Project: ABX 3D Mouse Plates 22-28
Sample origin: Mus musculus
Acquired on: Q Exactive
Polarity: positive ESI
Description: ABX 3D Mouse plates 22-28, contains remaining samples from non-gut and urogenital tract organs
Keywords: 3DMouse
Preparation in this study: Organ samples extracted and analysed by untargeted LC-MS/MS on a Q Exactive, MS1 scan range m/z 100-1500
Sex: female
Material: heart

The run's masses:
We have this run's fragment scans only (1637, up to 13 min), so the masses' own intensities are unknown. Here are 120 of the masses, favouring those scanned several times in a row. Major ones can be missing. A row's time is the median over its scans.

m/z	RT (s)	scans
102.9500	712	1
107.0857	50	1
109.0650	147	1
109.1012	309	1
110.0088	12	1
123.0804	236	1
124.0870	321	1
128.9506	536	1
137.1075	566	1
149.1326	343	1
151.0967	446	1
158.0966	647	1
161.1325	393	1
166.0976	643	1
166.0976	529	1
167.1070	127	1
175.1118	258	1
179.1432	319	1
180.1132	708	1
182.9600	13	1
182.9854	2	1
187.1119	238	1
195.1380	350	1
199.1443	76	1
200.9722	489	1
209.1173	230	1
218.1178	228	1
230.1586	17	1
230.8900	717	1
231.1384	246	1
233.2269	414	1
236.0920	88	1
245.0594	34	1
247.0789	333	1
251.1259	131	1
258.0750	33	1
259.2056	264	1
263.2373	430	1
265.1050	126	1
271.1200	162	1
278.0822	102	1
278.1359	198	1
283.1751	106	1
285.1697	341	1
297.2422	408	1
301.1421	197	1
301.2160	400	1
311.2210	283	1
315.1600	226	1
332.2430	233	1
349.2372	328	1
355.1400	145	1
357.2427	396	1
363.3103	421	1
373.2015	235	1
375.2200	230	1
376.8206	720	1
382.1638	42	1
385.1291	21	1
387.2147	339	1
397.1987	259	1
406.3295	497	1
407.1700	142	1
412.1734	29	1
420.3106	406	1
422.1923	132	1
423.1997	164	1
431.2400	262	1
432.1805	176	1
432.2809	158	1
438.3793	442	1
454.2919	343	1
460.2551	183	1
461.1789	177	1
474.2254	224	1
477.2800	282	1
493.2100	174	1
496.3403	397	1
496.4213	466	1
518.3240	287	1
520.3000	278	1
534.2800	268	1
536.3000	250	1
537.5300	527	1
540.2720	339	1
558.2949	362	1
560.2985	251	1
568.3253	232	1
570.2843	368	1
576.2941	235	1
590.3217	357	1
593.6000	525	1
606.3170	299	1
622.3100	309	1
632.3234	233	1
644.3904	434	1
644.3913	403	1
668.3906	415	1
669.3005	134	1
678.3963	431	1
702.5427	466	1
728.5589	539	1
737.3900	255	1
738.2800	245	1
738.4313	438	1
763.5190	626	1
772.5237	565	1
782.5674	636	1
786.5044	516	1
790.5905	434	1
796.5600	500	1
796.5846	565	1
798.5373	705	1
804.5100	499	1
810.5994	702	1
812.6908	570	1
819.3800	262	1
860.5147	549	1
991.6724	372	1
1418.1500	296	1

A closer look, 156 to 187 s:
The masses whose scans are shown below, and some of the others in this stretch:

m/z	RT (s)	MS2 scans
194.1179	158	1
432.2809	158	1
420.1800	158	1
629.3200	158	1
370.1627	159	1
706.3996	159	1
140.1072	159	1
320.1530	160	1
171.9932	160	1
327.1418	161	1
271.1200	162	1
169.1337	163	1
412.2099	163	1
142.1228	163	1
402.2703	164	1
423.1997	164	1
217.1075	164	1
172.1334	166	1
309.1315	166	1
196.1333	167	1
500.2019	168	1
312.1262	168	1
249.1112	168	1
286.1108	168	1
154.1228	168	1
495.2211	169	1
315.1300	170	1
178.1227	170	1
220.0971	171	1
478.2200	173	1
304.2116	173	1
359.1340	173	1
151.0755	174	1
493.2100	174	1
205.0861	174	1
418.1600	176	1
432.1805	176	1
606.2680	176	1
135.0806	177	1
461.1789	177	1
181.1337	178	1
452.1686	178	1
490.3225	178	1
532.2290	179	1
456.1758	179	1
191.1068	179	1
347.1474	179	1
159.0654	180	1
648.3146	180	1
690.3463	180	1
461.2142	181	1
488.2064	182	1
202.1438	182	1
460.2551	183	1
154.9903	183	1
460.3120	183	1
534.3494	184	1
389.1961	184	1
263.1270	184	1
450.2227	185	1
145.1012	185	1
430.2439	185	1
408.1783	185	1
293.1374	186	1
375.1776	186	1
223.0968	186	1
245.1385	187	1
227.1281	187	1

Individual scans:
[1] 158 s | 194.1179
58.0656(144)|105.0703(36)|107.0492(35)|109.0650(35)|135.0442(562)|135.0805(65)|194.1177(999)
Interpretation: Tentatively (4-carboxyphenyl)methyl-trimethylazanium, C[N+](C)(C)Cc1ccc(C(=O)O)cc1 (C11H16NO2, [M]+). Confidence 0.54.
Peaks: m/z 194.1177 precursor; m/z 135.0805 C9H11O+ (loss of C2H5NO); m/z 135.0442 C8H7O2+ (loss of C3H9N); m/z 109.0650 C7H9O+ (loss of C4H7NO); m/z 107.0492 C7H7O+ (loss of C4H9NO); m/z 105.0703 C8H9+ (loss of C3H7NO2); m/z 58.0656 C3H8N+
Candidates for C11H16NO2 [M]+, with the chance of each: (4-carboxyphenyl)methyl-trimethylazanium, C[N+](C)(C)Cc1ccc(C(=O)O)cc1 (0.54); (3-carboxyphenyl)methyl-trimethylazanium, C[N+](C)(C)Cc1cccc(C(=O)O)c1 (0.06); other (0.40)

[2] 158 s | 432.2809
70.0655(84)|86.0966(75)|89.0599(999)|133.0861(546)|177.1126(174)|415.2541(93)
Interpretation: [M+NH4]+ of C18H38O10, probably Nonaethylene glycol, OCCOCCOCCOCCOCCOCCOCCOCCOCCO. Confidence 0.86. Likely class: Organooxygen compounds.
Peaks: m/z 415.2541 C18H39O10+ (loss of NH3); m/z 177.1126 C8H17O4+ (piece *CCOCCOCCOCCO); m/z 133.0861 C6H13O3+ (piece *CCOCCOCCO); m/z 89.0599 C4H9O2+ (piece *CCOCCO)
Candidates for C18H38O10 [M+NH4]+, with the chance of each: Nonaethylene glycol, OCCOCCOCCOCCOCCOCCOCCOCCOCCO (0.86); other (0.14)

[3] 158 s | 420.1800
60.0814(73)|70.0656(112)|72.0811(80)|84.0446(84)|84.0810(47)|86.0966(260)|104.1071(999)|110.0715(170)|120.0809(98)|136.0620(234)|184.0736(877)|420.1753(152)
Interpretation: Fragments with one fitting formula: 136.0620 C5H6N5+, 120.0809 C8H10N+, 110.0715 C5H8N3+, 104.1071 C5H14NO+, 86.0966 C5H12N+, 84.0446 C4H6NO+, 72.0811 C4H10N+, 70.0656 C4H8N+, 60.0814 C3H10N+. No formula scored well. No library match.

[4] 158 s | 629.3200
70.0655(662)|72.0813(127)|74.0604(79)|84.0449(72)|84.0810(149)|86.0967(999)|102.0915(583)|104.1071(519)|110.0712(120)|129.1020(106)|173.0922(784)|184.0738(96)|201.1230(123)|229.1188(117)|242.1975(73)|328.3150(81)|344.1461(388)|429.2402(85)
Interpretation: Fragments with one fitting formula: 173.0922 C7H13N2O3+, 110.0712 C5H8N3+, 104.1071 C5H14NO+, 102.0915 C5H12NO+, 86.0967 C5H12N+, 84.0810 C5H10N+, 84.0449 C4H6NO+, 74.0604 C3H8NO+, 72.0813 C4H10N+, 70.0655 C4H8N+. No formula scored well. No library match.

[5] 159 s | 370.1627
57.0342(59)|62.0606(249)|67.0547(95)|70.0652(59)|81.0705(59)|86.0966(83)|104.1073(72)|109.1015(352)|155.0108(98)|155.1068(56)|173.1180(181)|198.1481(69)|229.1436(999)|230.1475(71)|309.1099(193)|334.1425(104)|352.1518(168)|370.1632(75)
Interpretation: A weak lead: LPE 9:1;O, C14H28NO8P, [M+H]+. Confidence 0.91.
Peaks: m/z 370.1632 precursor; m/z 352.1518 C14H27NO7P+ (loss of H2O); m/z 334.1425 C14H25NO6P+ (loss of 2 H2O); m/z 309.1099 C12H22O7P+ (loss of C2H7NO); m/z 229.1436 C12H21O4+; m/z 173.1180 C9H17O3+; m/z 155.1068 C9H15O2+; m/z 155.0108 C3H8O5P+; m/z 109.1015 C8H13+; m/z 104.1073 C5H14NO+; m/z 86.0966 C5H12N+; m/z 81.0705 C6H9+; m/z 70.0652 C4H8N+; m/z 67.0547 C5H7+; m/z 62.0606 C2H8NO+; m/z 57.0342 C3H5O+

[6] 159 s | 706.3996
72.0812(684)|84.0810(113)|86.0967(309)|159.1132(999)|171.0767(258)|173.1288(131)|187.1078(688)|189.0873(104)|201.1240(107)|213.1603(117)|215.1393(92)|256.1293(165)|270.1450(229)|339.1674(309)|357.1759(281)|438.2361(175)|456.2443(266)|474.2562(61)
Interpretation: Ion C30H56N7O12+, likely [M+H]+ of C30H55N7O12; structure open. Confidence 0.74.
Peaks: m/z 339.1674 C15H23N4O5+; m/z 270.1450 C12H20N3O4+; m/z 256.1293 C11H18N3O4+; m/z 215.1393 C10H19N2O3+; m/z 213.1603 C11H21N2O2+; m/z 201.1240 C9H17N2O3+; m/z 189.0873 C7H13N2O4+; m/z 187.1078 C8H15N2O3+; m/z 173.1288 C8H17N2O2+; m/z 171.0767 C7H11N2O3+; m/z 159.1132 C7H15N2O2+; m/z 86.0967 C5H12N+; m/z 84.0810 C5H10N+; m/z 72.0812 C4H10N+
Candidates for C30H55N7O12 [M+H]+, with the chance of each: CC(C)CC(NC(=O)C(NC(=O)C(CO)NC(=O)C(NC(=O)C(NC(=O)C(N)CO)C(C)C)C(C)O)C(C)C)C(=O)NC(C(=O)O)C(C)O (in silico) (0.17); other (0.83)

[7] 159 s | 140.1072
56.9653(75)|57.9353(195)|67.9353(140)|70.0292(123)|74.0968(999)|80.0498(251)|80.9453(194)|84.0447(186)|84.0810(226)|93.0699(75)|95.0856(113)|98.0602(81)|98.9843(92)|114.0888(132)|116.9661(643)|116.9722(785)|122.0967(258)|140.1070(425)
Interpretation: Ion C8H14NO+, likely [M+H]+ of C8H13NO; structure open. Confidence 0.82.
Peaks: m/z 140.1070 precursor; m/z 122.0967 C8H12N+ (loss of H2O); m/z 98.0602 C5H8NO+ (loss of C3H6); m/z 95.0856 C7H11+ (loss of CH3NO); m/z 93.0699 C7H9+ (loss of CH5NO); m/z 84.0810 C5H10N+ (loss of C3H4O); m/z 84.0447 C4H6NO+ (loss of C4H8); m/z 80.0498 C5H6N+ (loss of C3H8O); m/z 74.0968 C4H12N+ (loss of C4H2O); m/z 70.0292 C3H4NO+ (loss of C5H10)

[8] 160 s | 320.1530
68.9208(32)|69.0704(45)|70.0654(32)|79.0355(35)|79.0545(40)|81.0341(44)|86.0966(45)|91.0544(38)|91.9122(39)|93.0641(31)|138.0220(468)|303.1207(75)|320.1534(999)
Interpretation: Fragments with one fitting formula: 91.0544 C7H7+, 86.0966 C5H12N+, 81.0341 C5H5O+, 79.0545 C6H7+, 70.0654 C4H8N+, 69.0704 C5H9+. Ranked ion formulas (unconfirmed): C14H26NO5S+ 0.24; C17H23ClN3O+ 0.17. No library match.

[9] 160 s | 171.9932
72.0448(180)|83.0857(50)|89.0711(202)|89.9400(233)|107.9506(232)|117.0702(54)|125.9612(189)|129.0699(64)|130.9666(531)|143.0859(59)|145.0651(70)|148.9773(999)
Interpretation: Likely inorganic or metal-containing ion. Confidence 0.80.

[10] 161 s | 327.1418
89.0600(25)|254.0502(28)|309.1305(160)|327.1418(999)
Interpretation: Ion formula probably C14H24NaO7+. Another ion of the same compound would help confirm this. Confidence 0.64.
Peaks: m/z 327.1418 precursor; m/z 309.1305 C14H22NaO6+ (loss of H2O); m/z 89.0600 C4H9O2+

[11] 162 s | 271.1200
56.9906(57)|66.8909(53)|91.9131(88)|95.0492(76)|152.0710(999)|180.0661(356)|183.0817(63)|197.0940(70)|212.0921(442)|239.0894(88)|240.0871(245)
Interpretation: Fragments with one fitting formula: 152.0710 C8H10NO2+, 95.0492 C6H7O+. No formula scored well. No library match.

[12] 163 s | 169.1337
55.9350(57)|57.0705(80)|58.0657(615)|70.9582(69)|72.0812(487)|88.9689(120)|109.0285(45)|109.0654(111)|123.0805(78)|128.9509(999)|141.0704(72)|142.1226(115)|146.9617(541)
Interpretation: Ion formula probably C9H17N2O+. Another ion of the same compound would help confirm this. Much of the strong signal is not assigned to this ion.

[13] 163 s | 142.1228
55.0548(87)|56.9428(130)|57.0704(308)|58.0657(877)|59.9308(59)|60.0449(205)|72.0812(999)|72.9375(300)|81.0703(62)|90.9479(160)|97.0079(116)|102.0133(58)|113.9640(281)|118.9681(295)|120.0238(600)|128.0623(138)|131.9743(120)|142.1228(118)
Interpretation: Ion C8H16NO+, likely [M+H]+ of C8H15NO; structure open. Confidence 0.81.
Peaks: m/z 142.1228 precursor; m/z 81.0703 C6H9+ (loss of C2H7NO); m/z 72.0812 C4H10N+ (loss of C4H6O); m/z 60.0449 C2H6NO+ (loss of C6H10); m/z 58.0657 C3H8N+ (loss of C5H8O); m/z 57.0704 C4H9+ (loss of C4H7NO); m/z 55.0548 C4H7+ (loss of C4H9NO)

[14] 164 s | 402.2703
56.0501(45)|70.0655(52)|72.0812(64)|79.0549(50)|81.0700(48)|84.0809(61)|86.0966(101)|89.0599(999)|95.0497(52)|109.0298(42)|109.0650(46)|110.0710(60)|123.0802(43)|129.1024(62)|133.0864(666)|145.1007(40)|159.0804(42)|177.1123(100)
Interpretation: Ion C17H40NO9+, likely [M+NH4]+ of C17H36O9; structure open. Confidence 0.94.
Peaks: m/z 177.1123 C8H17O4+; m/z 159.0804 C11H11O+; m/z 145.1007 C11H13+; m/z 133.0864 C6H13O3+; m/z 123.0802 C8H11O+; m/z 109.0650 C7H9O+; m/z 95.0497 C6H7O+; m/z 89.0599 C4H9O2+; m/z 81.0700 C6H9+; m/z 79.0549 C6H7+
Candidates for C17H36O9 [M+NH4]+, with the chance of each: COCCOCCOCCOCCOCCOCCOCCOCCO (0.23); OCCOCCOCCOCCCOCCOCCOCCOCCO (in silico) (0.06); OCCOCCOCCCOCCOCCOCCOCCOCCO (in silico) (0.03); other (0.68)

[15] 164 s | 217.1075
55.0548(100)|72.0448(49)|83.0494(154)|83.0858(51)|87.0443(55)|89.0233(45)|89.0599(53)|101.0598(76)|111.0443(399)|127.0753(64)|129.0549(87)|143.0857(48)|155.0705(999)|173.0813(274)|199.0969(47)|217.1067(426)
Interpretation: The ion is C10H17O5+. Confidence 0.99.
Peaks: m/z 217.1067 precursor; m/z 199.0969 C10H15O4+ (loss of H2O); m/z 173.0813 C8H13O4+ (loss of C2H4O); m/z 155.0705 C8H11O3+ (loss of C2H6O2); m/z 129.0549 C6H9O3+ (loss of C4H8O2); m/z 127.0753 C7H11O2+ (loss of C3H6O3); m/z 111.0443 C6H7O2+; m/z 101.0598 C5H9O2+; m/z 89.0599 C4H9O2+; m/z 89.0233 C3H5O3+; m/z 87.0443 C4H7O2+; m/z 83.0858 C6H11+; m/z 83.0494 C5H7O+; m/z 55.0548 C4H7+

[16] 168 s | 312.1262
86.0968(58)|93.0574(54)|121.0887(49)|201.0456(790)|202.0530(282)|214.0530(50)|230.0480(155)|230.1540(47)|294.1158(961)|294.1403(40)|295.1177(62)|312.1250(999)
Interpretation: Losses from the precursor: H2O to 294.1158. Ranked ion formulas (unconfirmed): C15H22NO4S+ 0.89. Top candidate: [M+H]+ of C15H21NO4S. If C15H22NO4S+: fragments: 294.1158 C15H20NO3S+, 230.1540 C15H20NO+, 230.0480 C9H12NO4S+, 214.0530 C9H12NO3S+, 202.0530 C8H12NO3S+, 86.0968 C5H12N+. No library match.

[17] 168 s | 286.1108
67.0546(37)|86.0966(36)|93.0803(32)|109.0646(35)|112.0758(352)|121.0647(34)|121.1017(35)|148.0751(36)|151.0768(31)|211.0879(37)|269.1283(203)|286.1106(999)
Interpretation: Fragments with one fitting formula: 121.1017 C9H13+, 112.0758 C6H10NO+, 86.0966 C5H12N+, 67.0546 C5H7+. No formula scored well. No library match.

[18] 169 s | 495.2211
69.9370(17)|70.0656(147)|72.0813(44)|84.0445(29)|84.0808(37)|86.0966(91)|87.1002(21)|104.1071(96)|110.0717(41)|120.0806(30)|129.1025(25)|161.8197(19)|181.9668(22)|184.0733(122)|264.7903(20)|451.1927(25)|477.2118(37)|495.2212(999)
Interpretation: Losses from the precursor: H2O to 477.2118. Fragments with one fitting formula: 129.1025 C6H13N2O+, 120.0806 C8H10N+, 104.1071 C5H14NO+, 86.0966 C5H12N+, 84.0808 C5H10N+, 84.0445 C4H6NO+, 72.0813 C4H10N+, 70.0656 C4H8N+. Ranked ion formulas (unconfirmed): C19H36N4O9P+ 0.29; C24H32N4NaO6+ 0.14. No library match.

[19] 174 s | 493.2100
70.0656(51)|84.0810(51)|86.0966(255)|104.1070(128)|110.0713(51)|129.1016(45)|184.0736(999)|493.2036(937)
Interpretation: Fragments with one fitting formula: 110.0713 C5H8N3+, 104.1070 C5H14NO+, 86.0966 C5H12N+, 84.0810 C5H10N+, 70.0656 C4H8N+. No formula scored well. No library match.

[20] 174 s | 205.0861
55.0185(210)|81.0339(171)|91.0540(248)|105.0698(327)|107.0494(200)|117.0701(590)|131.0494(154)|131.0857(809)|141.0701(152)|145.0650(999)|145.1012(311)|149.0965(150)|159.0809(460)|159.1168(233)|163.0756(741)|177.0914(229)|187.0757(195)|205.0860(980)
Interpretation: The ion is C12H13O3+. Confidence 1.00.
Peaks: m/z 205.0860 precursor; m/z 187.0757 C12H11O2+ (loss of H2O); m/z 177.0914 C11H13O2+ (loss of CO); m/z 163.0756 C10H11O2+ (loss of C2H2O); m/z 159.0809 C11H11O+ (loss of CH2O2); m/z 149.0965 C10H13O+ (loss of C2O2); m/z 145.0650 C10H9O+ (loss of C2H4O2); m/z 141.0701 C11H9+ (loss of CH2O2 + H2O); m/z 131.0857 C10H11+ (loss of C2H2O3); m/z 131.0494 C9H7O+ (loss of C3H6O2); m/z 117.0701 C9H9+ (loss of C3H4O3); m/z 107.0494 C7H7O+ (loss of C5H6O2); m/z 105.0698 C8H9+; m/z 91.0540 C7H7+; m/z 81.0339 C5H5O+; m/z 55.0185 C3H3O+

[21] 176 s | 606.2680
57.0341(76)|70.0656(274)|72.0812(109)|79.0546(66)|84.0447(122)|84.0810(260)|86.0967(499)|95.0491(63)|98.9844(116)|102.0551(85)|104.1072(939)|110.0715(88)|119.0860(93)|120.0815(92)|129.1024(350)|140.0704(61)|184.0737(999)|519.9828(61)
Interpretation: Fragments with one fitting formula: 129.1024 C6H13N2O+, 120.0815 C8H10N+, 119.0860 C9H11+, 110.0715 C5H8N3+, 104.1072 C5H14NO+, 102.0551 C4H8NO2+, 95.0491 C6H7O+, 86.0967 C5H12N+, 84.0810 C5H10N+, 84.0447 C4H6NO+, 79.0546 C6H7+, 72.0812 C4H10N+, 70.0656 C4H8N+, 57.0341 C3H5O+. No formula scored well. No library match.

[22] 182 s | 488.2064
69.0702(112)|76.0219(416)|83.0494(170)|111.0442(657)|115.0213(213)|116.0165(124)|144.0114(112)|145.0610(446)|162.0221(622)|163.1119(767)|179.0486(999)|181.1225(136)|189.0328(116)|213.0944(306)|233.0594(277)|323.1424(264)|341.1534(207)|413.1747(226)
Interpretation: Ion formula probably C21H34N3O8S+. Confidence 0.58.
Peaks: m/z 413.1747 C19H29N2O6S+ (loss of C2H5NO2); m/z 341.1534 C16H25N2O4S+; m/z 323.1424 C16H23N2O3S+; m/z 213.0944 C11H17O2S+; m/z 181.1225 C11H17O2+; m/z 163.1119 C11H15O+; m/z 162.0221 C5H8NO3S+; m/z 145.0610 C5H9N2O3+; m/z 144.0114 C5H6NO2S+; m/z 116.0165 C4H6NOS+; m/z 115.0213 C5H7OS+; m/z 111.0442 C6H7O2+; m/z 83.0494 C5H7O+; m/z 76.0219 C2H6NS+; m/z 69.0702 C5H9+

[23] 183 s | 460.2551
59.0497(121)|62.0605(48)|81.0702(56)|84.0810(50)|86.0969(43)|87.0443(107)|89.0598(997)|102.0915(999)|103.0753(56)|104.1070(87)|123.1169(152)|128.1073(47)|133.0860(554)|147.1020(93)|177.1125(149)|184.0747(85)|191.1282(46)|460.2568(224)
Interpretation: Ranked ion formulas (unconfirmed): C22H38NO9+ 0.72. If C22H38NO9+: peaks explained: 191.1282 C9H19O4+, 177.1125 C8H17O4+, 147.1020 C7H15O3+, 133.0860 C6H13O3+, 123.1169 C9H15+, 103.0753 C5H11O2+, 89.0598 C4H9O2+, 87.0443 C4H7O2+, 81.0702 C6H9+, 59.0497 C3H7O+. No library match.

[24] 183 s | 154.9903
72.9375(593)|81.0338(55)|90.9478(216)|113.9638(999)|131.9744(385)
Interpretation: Likely inorganic or metal-containing ion. Confidence 0.80.

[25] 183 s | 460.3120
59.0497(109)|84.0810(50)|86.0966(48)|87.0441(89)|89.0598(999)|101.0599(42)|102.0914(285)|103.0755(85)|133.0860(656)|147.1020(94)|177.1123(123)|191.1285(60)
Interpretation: The ion is C20H46NO10+. Confidence 1.00. Likely class: Organooxygen compounds.
Peaks: m/z 191.1285 C9H19O4+; m/z 177.1123 C8H17O4+; m/z 147.1020 C7H15O3+; m/z 133.0860 C6H13O3+; m/z 103.0755 C5H11O2+; m/z 101.0599 C5H9O2+; m/z 89.0598 C4H9O2+; m/z 87.0441 C4H7O2+; m/z 59.0497 C3H7O+

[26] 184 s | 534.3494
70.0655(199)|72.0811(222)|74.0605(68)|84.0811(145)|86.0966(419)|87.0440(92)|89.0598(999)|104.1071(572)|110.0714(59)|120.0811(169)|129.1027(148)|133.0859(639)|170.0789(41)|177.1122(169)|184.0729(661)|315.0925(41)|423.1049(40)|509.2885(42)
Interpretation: Fragments with one fitting formula: 129.1027 C6H13N2O+, 120.0811 C8H10N+, 110.0714 C5H8N3+, 104.1071 C5H14NO+, 89.0598 C4H9O2+, 87.0440 C4H7O2+, 86.0966 C5H12N+, 84.0811 C5H10N+, 74.0605 C3H8NO+, 72.0811 C4H10N+, 70.0655 C4H8N+. No formula scored well. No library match.

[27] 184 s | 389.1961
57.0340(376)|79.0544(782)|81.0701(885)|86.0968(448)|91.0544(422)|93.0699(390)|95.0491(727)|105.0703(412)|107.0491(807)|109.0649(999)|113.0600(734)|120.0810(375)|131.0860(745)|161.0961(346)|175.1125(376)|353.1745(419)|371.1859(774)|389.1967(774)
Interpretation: Losses from the precursor: H2O to 371.1859, 2 H2O to 353.1745. Fragments with one fitting formula: 131.0860 C10H11+, 120.0810 C8H10N+, 113.0600 C6H9O2+, 109.0649 C7H9O+, 105.0703 C8H9+, 95.0491 C6H7O+, 93.0699 C7H9+, 91.0544 C7H7+, 86.0968 C5H12N+, 81.0701 C6H9+, 79.0544 C6H7+, 57.0340 C3H5O+. No formula scored well. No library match.

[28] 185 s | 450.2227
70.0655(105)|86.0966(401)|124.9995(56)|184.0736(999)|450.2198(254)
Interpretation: Ion C20H37NO8P+, likely [M+H]+ of C20H36NO8P; structure open. Confidence 0.71. Likely class: Glycerophospholipids.
Peaks: m/z 184.0736 C5H15NO4P+; m/z 124.9995 C2H6O4P+; m/z 86.0966 C5H12N+; m/z 70.0655 C4H8N+
Candidates for C20H36NO8P [M+H]+, with the chance of each: CCCC=CC(=O)OCC(COP(=O)([O-])OCC[N+](C)(C)C)OC(=O)C=CCCC (in silico) (0.12); other (0.88)

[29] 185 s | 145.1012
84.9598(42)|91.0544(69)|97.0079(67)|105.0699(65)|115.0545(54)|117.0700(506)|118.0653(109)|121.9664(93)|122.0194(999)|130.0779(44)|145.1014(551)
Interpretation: The ion is C11H13+.

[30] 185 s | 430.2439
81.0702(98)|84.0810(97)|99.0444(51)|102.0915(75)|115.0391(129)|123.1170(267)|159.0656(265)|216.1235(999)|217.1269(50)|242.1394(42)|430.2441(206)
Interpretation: [M+H]+ of C21H35NO8, probably COC(=O)CCC(=O)OCCN1C(C)(C)CC(OC(=O)CCC(=O)OC)CC1(C)C. Confidence 0.78. Likely class: Carboxylic acids and derivatives.
Peaks: m/z 430.2441 precursor; m/z 242.1394 C12H20NO4+; m/z 216.1235 C10H18NO4+; m/z 159.0656 C7H11O4+ (piece *CCOC(=O)CCC(=O)OC); m/z 123.1170 C9H15+; m/z 115.0391 C5H7O3+ (piece *C(=O)CCC(=O)OC); m/z 102.0915 C5H12NO+; m/z 99.0444 C5H7O2+; m/z 84.0810 C5H10N+ tetrahydropyridinium (piperidine type); m/z 81.0702 C6H9+
Candidates for C21H35NO8 [M+H]+, with the chance of each: COC(=O)CCC(=O)OCCN1C(C)(C)CC(OC(=O)CCC(=O)OC)CC1(C)C (0.78); other (0.22)

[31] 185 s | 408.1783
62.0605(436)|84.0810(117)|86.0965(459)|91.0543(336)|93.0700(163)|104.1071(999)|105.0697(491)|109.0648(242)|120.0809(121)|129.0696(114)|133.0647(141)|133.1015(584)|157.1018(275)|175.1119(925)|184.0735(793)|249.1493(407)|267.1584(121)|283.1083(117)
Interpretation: Losses from the precursor: C2H8NO4P to 267.1584. Fragments with one fitting formula: 157.1018 C12H13+, 133.1015 C10H13+, 129.0696 C10H9+, 120.0809 C8H10N+, 109.0648 C7H9O+, 105.0697 C8H9+, 104.1071 C5H14NO+, 93.0700 C7H9+, 91.0543 C7H7+, 86.0965 C5H12N+, 84.0810 C5H10N+, 62.0605 C2H8NO+. Ranked ion formulas (unconfirmed): C17H31NO8P+ 0.13. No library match.

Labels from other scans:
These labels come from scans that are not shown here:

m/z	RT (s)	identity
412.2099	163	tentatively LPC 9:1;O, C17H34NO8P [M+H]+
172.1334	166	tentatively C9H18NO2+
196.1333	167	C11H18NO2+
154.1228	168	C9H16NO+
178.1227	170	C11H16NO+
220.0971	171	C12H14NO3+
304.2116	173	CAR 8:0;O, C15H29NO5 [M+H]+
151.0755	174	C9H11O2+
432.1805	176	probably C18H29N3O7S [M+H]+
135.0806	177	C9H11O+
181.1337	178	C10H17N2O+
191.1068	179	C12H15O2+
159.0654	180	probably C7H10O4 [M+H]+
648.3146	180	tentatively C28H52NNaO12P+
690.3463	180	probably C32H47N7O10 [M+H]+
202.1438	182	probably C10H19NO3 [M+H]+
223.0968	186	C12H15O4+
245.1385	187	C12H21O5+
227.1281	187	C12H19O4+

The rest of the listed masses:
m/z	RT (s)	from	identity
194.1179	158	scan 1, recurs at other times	tentatively (4-carboxyphenyl)methyl-trimethylazanium, C11H16NO2 [M]+, usually a lab contaminant (perhaps background, or a peak's tail)
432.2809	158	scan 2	likely Nonaethylene glycol, C18H38O10 [M+NH4]+, usually a lab contaminant
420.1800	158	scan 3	not assigned
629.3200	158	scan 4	not assigned
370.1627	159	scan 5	tentatively LPE 9:1;O, C14H28NO8P [M+H]+
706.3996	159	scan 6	probably C30H55N7O12 [M+H]+
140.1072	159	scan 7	probably C8H13NO [M+H]+
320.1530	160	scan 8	not assigned
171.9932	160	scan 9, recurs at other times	probably an inorganic or metal-containing ion (perhaps background, or a peak's tail)
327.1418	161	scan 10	tentatively C14H24NaO7+
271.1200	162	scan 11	not assigned
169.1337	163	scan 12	tentatively C9H17N2O+ (the spectrum may be mixed)
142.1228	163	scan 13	probably C8H15NO [M+H]+
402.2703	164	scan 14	probably C17H36O9 [M+NH4]+
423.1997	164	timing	probably [M+K]+ of the molecule that gives 402.2703 (C17H36O9)
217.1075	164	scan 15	C10H17O5+
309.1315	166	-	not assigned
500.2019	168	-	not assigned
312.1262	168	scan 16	not assigned
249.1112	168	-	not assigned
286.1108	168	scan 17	not assigned
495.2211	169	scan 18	not assigned
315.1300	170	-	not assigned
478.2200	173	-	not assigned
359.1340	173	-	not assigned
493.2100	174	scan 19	not assigned
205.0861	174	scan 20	C12H13O3+
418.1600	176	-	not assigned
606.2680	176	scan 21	not assigned
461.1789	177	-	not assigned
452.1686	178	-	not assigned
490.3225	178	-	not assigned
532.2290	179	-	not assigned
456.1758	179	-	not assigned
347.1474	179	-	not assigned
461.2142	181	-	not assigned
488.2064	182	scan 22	tentatively C21H34N3O8S+
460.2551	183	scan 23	not assigned
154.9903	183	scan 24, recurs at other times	probably an inorganic or metal-containing ion (perhaps background, or a peak's tail)
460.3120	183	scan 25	C20H46NO10+
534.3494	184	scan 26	not assigned
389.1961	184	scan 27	not assigned
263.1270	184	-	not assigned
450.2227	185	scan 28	probably C20H36NO8P [M+H]+
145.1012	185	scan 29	probably C11H13+
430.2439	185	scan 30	likely COC(=O)CCC(=O)OCCN1C(C)(C)CC(OC(=O)CCC(=O)OC)CC1(C)C, C21H35NO8 [M+H]+, usually a lab contaminant
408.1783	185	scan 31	not assigned
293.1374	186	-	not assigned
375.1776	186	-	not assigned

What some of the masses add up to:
- At 164 s, 2 masses probably come from one molecule, C17H36O9: 402.2703 [M+NH4]+ and 423.1997 [M+K]+.